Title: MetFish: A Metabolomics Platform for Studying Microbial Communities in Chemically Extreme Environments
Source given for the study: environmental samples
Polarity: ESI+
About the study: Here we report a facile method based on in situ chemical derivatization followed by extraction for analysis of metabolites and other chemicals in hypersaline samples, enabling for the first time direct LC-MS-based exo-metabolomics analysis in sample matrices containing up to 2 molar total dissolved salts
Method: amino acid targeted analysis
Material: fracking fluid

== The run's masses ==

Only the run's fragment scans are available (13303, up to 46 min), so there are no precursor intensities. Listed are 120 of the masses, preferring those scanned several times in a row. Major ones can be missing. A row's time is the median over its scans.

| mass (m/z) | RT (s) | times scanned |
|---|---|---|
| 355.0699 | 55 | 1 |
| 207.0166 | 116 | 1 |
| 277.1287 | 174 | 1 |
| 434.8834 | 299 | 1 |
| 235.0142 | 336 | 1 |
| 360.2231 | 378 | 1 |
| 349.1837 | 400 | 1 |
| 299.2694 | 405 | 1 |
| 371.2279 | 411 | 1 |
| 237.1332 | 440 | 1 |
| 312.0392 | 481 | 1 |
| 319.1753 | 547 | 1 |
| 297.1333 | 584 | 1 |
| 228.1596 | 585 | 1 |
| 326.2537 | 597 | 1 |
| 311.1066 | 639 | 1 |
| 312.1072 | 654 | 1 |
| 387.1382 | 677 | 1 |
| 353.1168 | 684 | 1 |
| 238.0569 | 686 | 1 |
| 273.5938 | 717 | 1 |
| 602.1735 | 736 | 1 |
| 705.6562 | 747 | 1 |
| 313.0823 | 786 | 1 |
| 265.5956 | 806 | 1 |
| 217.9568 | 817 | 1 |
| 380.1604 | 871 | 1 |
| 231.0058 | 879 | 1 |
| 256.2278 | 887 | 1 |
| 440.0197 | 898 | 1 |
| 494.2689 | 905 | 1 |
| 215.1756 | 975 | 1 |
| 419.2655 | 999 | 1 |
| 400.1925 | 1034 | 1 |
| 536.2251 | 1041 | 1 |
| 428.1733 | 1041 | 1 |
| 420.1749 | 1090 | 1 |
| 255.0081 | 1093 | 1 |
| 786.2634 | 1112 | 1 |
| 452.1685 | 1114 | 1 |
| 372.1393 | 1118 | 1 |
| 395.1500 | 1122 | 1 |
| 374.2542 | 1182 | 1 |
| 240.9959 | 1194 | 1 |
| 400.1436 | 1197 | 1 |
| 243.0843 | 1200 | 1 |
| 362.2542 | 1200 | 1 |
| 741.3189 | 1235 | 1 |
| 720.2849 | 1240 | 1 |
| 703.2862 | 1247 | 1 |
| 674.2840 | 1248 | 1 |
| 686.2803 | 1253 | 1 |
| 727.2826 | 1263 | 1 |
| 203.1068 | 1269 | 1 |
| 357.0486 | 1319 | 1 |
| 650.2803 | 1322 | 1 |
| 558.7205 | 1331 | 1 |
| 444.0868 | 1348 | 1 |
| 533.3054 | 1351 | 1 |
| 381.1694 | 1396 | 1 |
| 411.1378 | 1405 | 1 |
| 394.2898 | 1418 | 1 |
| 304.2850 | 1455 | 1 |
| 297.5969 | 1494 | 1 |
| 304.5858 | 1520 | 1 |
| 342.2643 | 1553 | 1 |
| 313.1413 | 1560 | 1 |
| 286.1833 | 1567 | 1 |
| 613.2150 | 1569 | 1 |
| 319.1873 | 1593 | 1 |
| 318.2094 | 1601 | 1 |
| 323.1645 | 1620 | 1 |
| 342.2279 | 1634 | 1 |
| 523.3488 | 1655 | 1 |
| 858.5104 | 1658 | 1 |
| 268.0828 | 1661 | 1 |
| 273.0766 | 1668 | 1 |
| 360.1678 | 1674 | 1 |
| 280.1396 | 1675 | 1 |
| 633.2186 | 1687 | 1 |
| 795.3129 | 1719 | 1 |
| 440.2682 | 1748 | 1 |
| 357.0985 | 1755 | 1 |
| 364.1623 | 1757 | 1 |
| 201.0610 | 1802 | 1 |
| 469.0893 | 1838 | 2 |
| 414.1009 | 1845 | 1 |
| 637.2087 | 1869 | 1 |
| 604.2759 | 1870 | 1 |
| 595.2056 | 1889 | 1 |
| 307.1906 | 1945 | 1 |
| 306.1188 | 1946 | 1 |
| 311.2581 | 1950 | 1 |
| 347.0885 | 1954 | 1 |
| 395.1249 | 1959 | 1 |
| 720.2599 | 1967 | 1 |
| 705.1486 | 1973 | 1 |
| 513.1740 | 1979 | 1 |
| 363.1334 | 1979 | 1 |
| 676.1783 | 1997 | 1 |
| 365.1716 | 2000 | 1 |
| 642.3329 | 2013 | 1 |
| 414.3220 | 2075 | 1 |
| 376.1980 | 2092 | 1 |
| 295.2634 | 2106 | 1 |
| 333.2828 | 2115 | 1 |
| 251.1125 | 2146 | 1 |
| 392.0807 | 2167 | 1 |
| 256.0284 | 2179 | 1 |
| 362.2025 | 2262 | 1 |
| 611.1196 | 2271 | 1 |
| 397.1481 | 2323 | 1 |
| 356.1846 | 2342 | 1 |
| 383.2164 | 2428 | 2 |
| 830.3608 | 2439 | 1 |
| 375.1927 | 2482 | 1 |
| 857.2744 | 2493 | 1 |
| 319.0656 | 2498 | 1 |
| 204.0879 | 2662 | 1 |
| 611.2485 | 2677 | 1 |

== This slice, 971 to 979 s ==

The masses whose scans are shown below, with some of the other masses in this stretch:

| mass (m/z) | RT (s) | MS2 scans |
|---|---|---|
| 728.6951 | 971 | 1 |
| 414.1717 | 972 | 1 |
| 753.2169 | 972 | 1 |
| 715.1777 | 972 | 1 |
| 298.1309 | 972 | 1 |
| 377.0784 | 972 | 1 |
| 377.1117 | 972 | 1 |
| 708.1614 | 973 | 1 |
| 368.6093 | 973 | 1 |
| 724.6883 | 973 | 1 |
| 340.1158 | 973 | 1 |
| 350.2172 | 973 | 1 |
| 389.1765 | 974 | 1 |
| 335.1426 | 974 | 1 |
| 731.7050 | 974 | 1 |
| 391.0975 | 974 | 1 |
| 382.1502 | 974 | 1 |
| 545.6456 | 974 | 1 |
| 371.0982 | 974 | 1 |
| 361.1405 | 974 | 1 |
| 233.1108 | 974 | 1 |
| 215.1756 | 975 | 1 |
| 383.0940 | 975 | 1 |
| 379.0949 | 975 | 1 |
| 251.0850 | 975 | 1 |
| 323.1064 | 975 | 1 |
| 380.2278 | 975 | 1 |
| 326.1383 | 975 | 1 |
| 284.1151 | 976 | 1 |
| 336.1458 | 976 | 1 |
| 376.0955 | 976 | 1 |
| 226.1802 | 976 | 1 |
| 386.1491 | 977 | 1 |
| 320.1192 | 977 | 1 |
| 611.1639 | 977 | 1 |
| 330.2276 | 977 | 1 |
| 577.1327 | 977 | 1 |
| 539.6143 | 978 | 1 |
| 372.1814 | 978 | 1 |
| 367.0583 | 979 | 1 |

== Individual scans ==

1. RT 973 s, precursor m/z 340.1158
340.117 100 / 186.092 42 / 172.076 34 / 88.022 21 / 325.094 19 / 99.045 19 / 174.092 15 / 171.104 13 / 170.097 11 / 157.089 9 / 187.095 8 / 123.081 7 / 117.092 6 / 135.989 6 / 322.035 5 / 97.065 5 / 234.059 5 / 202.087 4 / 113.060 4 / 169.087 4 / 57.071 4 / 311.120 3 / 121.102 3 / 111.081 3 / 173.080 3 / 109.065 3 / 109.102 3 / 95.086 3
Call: Small ions: 169.087 C9H13O3+, 123.081 C8H11O+, 121.102 C9H13+, 117.092 C6H13O2+, 113.060 C6H9O2+, 111.081 C7H11O+, 109.102 C8H13+, 109.065 C7H9O+, 99.045 C5H7O2+, 97.065 C6H9O+, 95.086 C7H11+, 57.071 C4H9+. Formula candidates: C15H22N3O2S2+ 0.09.

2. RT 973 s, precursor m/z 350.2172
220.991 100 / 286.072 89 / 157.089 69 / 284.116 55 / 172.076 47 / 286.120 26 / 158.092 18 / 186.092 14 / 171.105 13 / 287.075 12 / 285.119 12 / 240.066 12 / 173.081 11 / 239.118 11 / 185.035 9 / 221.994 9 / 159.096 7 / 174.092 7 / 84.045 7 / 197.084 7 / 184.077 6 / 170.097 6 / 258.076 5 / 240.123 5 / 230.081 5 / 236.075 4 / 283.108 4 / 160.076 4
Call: Small ions: 84.045 C4H6NO+.

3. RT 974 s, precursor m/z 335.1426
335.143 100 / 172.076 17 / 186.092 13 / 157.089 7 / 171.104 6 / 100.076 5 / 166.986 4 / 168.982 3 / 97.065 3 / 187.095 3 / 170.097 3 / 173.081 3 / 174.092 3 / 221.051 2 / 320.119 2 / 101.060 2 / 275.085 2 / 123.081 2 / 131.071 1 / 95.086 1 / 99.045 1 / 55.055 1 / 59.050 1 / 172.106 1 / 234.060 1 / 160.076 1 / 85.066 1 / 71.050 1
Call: C17H23N2O3S+; most likely C17H22N2O3S as [M+H]+. No structure assigned. (p = 0.97). Likely class: Naphthalenes.
Fragment ions: 335.143 C17H23N2O3S+ precursor; 320.119 C16H20N2O3S+•; 234.060 C12H12NO2S+; 221.051 C11H11NO2S+•; 186.092 C12H12NO+; 172.076 C11H10NO+; 160.076 C10H10NO+; 157.089 C11H11N+•; 131.071 C6H11O3+; 123.081 C8H11O+; 101.060 C5H9O2+; 100.076 C5H10NO+; 99.045 C5H7O2+; 97.065 C6H9O+; 95.086 C7H11+; 85.066 C5H9O+; 71.050 C4H7O+; 59.050 C3H7O+; 55.055 C4H7+

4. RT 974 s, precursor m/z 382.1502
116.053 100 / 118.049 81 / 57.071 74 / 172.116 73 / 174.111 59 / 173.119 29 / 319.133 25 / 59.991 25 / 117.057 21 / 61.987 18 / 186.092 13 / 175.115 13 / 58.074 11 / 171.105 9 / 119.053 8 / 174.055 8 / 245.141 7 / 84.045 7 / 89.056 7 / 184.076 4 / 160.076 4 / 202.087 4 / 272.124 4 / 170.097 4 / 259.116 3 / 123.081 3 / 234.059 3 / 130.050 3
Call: Small ions: 84.045 C4H6NO+, 57.071 C4H9+.

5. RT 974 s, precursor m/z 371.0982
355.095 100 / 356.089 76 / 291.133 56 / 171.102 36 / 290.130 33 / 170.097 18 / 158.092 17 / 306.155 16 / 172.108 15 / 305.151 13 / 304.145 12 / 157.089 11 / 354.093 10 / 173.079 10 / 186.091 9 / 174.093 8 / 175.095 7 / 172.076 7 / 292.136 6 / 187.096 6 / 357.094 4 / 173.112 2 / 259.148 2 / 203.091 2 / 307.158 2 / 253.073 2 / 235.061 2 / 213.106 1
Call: Losses from the precursor: HPO3 to 291.133.

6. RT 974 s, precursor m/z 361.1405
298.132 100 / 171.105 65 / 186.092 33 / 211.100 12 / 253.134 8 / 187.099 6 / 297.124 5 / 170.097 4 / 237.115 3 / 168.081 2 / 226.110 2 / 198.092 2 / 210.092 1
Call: Formula candidates: C18H21N2O6+ 0.58. The first would be C18H20N2O6 as [M+H]+. Assuming C18H21N2O6+: assigned ions: 297.124 C17H17N2O3+, 253.134 C16H17N2O+, 186.092 C12H12NO+.

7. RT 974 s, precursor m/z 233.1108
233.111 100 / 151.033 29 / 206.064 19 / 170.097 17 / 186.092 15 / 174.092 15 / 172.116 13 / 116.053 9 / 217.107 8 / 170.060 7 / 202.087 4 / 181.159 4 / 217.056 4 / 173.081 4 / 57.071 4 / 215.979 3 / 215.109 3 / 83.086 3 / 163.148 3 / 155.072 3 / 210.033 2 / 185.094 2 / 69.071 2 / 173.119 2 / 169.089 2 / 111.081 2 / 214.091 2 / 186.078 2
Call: Ion formula probably C13H17N2S+.

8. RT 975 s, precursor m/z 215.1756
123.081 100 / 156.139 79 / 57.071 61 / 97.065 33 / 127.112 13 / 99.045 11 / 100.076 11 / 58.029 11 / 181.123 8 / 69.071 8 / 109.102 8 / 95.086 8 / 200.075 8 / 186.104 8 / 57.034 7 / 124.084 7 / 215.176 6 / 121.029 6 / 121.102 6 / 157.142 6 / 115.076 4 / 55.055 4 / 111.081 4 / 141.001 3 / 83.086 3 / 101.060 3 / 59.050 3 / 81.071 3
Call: Ion formula probably C11H23N2O2+. (p = 0.57).
Fragment ions: 215.176 C11H23N2O2+ precursor; 156.139 C9H18NO+ (loss of C2H5NO); 127.112 C8H15O+ (loss of C3H8N2O); 123.081 C8H11O+; 121.102 C9H13+; 115.076 C6H11O2+; 109.102 C8H13+; 100.076 C5H10NO+; 99.045 C5H7O2+; 97.065 C6H9O+; 95.086 C7H11+; 69.071 C5H9+; 58.029 C2H4NO+; 57.071 C4H9+; 57.034 C3H5O+; 55.055 C4H7+

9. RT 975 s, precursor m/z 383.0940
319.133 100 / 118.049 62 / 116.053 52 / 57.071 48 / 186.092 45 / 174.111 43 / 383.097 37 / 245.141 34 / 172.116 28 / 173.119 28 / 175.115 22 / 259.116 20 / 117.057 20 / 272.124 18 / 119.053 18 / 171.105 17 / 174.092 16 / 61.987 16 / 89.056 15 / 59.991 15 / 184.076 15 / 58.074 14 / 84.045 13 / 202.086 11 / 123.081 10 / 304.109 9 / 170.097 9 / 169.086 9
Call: Small ions: 123.081 C8H11O+, 84.045 C4H6NO+, 57.071 C4H9+.

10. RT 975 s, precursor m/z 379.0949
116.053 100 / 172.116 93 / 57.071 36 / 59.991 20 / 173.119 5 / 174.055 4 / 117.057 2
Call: Small ions: 57.071 C4H9+. Formula candidates: C17H19N2O6S+ 0.11.

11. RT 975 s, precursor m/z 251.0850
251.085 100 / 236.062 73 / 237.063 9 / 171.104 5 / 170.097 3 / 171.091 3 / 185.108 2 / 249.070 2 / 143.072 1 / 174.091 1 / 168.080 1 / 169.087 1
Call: [M+H]+ of C12H14N2O2S, probably Dansylamide, CN(C)c1cccc2c(S(N)(=O)=O)cccc12. (p = 0.78). Likely class: Naphthalenes.
Ranked candidates for C12H14N2O2S [M+H]+: Dansylamide, CN(C)c1cccc2c(S(N)(=O)=O)cccc12 (0.78); something else (0.22)
Fragment ions: 251.085 C12H15N2O2S+ precursor; 236.062 C11H12N2O2S+•

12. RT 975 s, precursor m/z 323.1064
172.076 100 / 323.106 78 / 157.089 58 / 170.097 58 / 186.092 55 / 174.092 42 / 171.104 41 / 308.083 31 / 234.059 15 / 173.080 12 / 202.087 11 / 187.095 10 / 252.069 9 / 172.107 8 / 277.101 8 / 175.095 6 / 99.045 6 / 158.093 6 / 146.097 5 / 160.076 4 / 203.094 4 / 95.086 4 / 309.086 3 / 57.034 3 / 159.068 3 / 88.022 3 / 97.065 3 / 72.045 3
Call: C15H19N2O4S+; most likely C15H18N2O4S as [M+H]+. No structure assigned. (p = 0.94).
Ranked candidates for C15H18N2O4S [M+H]+: CN(C)c1cccc2c(S(=O)(=O)N(C)CC(=O)O)cccc12 (0.40); CC(NS(=O)(=O)c1cccc2c(N(C)C)cccc12)C(=O)O (0.19); something else (0.41)
Fragment ions: 323.106 C15H19N2O4S+ precursor; 308.083 C14H16N2O4S+•; 252.069 C12H14NO3S+ (loss of C3H5NO); 234.059 C12H12NO2S+ (loss of C3H7NO2); 202.087 C12H12NO2+; 186.092 C12H12NO+; 172.076 C11H10NO+; 160.076 C10H10NO+; 157.089 C11H11N+•; 146.097 C10H12N+; 99.045 C5H7O2+

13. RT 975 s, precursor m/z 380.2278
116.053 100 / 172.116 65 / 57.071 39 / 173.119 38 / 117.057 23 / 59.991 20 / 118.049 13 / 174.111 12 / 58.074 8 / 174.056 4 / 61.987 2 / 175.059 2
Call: Ion formula probably C17H34NO8+. A better scan would help confirm this. Much of the strong signal is not assigned to this ion.

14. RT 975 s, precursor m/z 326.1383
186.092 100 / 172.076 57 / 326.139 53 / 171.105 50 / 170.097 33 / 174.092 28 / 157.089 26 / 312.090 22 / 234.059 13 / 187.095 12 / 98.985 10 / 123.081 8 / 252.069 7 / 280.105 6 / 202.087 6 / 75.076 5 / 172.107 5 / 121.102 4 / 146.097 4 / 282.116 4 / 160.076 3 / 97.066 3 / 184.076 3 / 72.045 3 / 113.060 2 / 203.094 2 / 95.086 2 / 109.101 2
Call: Formula candidates: C19H20NO4+ 0.51. Assuming C19H20NO4+: peaks explained: 202.087 C12H12NO2+, 186.092 C12H12NO+, 172.076 C11H10NO+, 123.081 C8H11O+, 121.102 C9H13+.

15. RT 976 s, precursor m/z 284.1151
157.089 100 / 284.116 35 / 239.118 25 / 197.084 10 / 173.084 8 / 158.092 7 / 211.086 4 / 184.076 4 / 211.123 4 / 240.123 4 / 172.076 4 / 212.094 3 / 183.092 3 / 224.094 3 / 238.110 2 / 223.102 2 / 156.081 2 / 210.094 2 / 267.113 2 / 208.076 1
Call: Unknown.

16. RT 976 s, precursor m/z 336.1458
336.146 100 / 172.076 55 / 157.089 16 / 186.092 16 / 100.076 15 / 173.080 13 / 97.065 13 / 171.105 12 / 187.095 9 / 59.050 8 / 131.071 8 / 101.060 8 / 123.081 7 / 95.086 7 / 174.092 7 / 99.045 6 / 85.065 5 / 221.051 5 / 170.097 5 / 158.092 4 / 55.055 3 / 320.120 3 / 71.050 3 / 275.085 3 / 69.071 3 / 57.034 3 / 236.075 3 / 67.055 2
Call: C17H23N2O3S+; most likely C17H22N2O3S as [M+H]+. No structure assigned. The selected precursor is its M+1 isotope peak. (p = 0.81)

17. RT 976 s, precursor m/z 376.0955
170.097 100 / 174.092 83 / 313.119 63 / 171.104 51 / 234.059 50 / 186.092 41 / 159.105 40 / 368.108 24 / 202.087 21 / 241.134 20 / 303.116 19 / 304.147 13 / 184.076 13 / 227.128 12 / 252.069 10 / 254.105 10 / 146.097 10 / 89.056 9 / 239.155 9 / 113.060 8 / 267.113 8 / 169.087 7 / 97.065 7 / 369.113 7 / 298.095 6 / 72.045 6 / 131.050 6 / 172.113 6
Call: Small ions: 172.113 C12H14N+, 169.087 C9H13O3+, 146.097 C10H12N+, 113.060 C6H9O2+, 97.065 C6H9O+, 72.045 C3H6NO+. Formula candidates: C17H18N3O5S+ 0.09.

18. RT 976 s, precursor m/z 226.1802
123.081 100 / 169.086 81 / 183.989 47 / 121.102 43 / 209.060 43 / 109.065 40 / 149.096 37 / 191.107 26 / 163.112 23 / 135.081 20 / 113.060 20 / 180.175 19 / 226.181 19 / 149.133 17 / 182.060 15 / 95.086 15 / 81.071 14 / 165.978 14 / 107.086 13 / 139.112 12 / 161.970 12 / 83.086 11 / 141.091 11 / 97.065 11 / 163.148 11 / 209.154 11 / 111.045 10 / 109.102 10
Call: The ion is C13H24NO2+. (p = 0.95).
Fragment ions: 226.181 C13H24NO2+ precursor; 209.154 C13H21O2+ (loss of NH3); 180.175 C12H22N+ (loss of CH2O2); 163.148 C12H19+ (loss of CH5NO2); 163.112 C11H15O+; 149.133 C11H17+ (loss of C2H7NO2); 149.096 C10H13O+; 141.091 C8H13O2+ (loss of C5H11N); 139.112 C9H15O+ (loss of C4H9NO); 123.081 C8H11O+; 121.102 C9H13+; 113.060 C6H9O2+; 111.045 C6H7O2+; 109.102 C8H13+; 109.065 C7H9O+; 107.086 C8H11+; 97.065 C6H9O+; 95.086 C7H11+; 83.086 C6H11+; 81.071 C6H9+

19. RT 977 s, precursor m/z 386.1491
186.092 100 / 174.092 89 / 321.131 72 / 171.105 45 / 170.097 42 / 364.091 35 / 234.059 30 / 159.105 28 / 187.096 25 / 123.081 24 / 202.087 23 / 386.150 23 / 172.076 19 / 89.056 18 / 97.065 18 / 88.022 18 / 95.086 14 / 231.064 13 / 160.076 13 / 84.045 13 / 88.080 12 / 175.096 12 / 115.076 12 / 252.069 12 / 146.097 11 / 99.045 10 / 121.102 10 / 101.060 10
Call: Small ions: 146.097 C10H12N+, 123.081 C8H11O+, 121.102 C9H13+, 115.076 C6H11O2+, 101.060 C5H9O2+, 99.045 C5H7O2+, 97.065 C6H9O+, 95.086 C7H11+, 84.045 C4H6NO+.

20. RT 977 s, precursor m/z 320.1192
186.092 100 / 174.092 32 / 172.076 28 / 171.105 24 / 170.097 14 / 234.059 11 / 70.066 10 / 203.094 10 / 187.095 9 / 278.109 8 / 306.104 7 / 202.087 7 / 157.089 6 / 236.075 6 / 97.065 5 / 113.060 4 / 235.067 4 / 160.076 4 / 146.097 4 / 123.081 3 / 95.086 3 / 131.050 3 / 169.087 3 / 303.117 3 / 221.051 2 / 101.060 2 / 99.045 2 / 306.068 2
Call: Small ions: 97.065 C6H9O+, 70.066 C4H8N+.

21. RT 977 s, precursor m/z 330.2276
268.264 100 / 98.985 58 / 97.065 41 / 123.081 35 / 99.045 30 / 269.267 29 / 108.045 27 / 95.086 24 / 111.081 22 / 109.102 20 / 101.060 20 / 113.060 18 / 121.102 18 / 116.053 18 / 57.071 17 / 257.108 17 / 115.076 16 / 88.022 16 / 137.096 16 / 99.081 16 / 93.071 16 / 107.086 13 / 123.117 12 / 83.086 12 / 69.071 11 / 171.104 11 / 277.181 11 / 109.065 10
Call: Ion formula probably C17H32NO5+. (p = 0.72).
Fragment ions: 277.181 C17H25O3+ (loss of 2 H2O + NH3); 137.096 C9H13O+; 123.117 C9H15+; 123.081 C8H11O+; 121.102 C9H13+; 115.076 C6H11O2+; 113.060 C6H9O2+; 111.081 C7H11O+; 109.102 C8H13+; 109.065 C7H9O+; 107.086 C8H11+; 101.060 C5H9O2+; 99.081 C6H11O+; 99.045 C5H7O2+; 97.065 C6H9O+; 95.086 C7H11+; 93.071 C7H9+; 83.086 C6H11+; 69.071 C5H9+; 57.071 C4H9+

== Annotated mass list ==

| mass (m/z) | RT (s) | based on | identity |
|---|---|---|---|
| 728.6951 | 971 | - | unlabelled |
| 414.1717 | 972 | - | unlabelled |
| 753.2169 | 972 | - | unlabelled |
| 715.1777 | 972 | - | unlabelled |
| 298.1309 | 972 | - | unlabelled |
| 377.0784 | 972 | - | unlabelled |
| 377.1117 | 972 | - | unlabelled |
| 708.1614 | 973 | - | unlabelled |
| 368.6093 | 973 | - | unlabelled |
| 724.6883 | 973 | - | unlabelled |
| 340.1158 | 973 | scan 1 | unlabelled |
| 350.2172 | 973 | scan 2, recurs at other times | unlabelled (perhaps background, or a peak's tail) |
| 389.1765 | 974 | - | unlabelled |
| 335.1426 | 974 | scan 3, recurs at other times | probably C17H22N2O3S [M+H]+ (perhaps background, or a peak's tail) |
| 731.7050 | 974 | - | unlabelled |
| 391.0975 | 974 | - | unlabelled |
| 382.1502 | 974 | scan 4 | unlabelled |
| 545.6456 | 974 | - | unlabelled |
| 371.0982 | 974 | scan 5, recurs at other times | unlabelled (perhaps background, or a peak's tail) |
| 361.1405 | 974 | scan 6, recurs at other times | unlabelled (perhaps background, or a peak's tail) |
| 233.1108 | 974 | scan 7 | tentatively C13H17N2S+ |
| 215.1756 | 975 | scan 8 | tentatively C11H23N2O2+ |
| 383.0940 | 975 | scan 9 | unlabelled |
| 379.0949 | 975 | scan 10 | unlabelled |
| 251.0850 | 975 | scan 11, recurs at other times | likely Dansylamide, C12H14N2O2S [M+H]+ (perhaps background, or a peak's tail) |
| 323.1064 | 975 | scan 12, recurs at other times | probably C15H18N2O4S [M+H]+ (perhaps background, or a peak's tail) |
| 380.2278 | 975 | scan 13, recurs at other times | tentatively C17H34NO8+ (the spectrum may be mixed) (perhaps background, or a peak's tail) |
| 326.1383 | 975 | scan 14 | unlabelled |
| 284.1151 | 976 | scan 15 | unlabelled |
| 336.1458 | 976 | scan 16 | perhaps an isotope peak of C17H23N2O3S+ |
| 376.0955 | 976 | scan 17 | unlabelled |
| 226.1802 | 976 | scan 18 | C13H24NO2+ |
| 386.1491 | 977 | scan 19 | unlabelled |
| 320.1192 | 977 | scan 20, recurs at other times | unlabelled (perhaps background, or a peak's tail) |
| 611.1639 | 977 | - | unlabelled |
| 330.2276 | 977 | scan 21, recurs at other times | tentatively C17H32NO5+ (perhaps background, or a peak's tail) |
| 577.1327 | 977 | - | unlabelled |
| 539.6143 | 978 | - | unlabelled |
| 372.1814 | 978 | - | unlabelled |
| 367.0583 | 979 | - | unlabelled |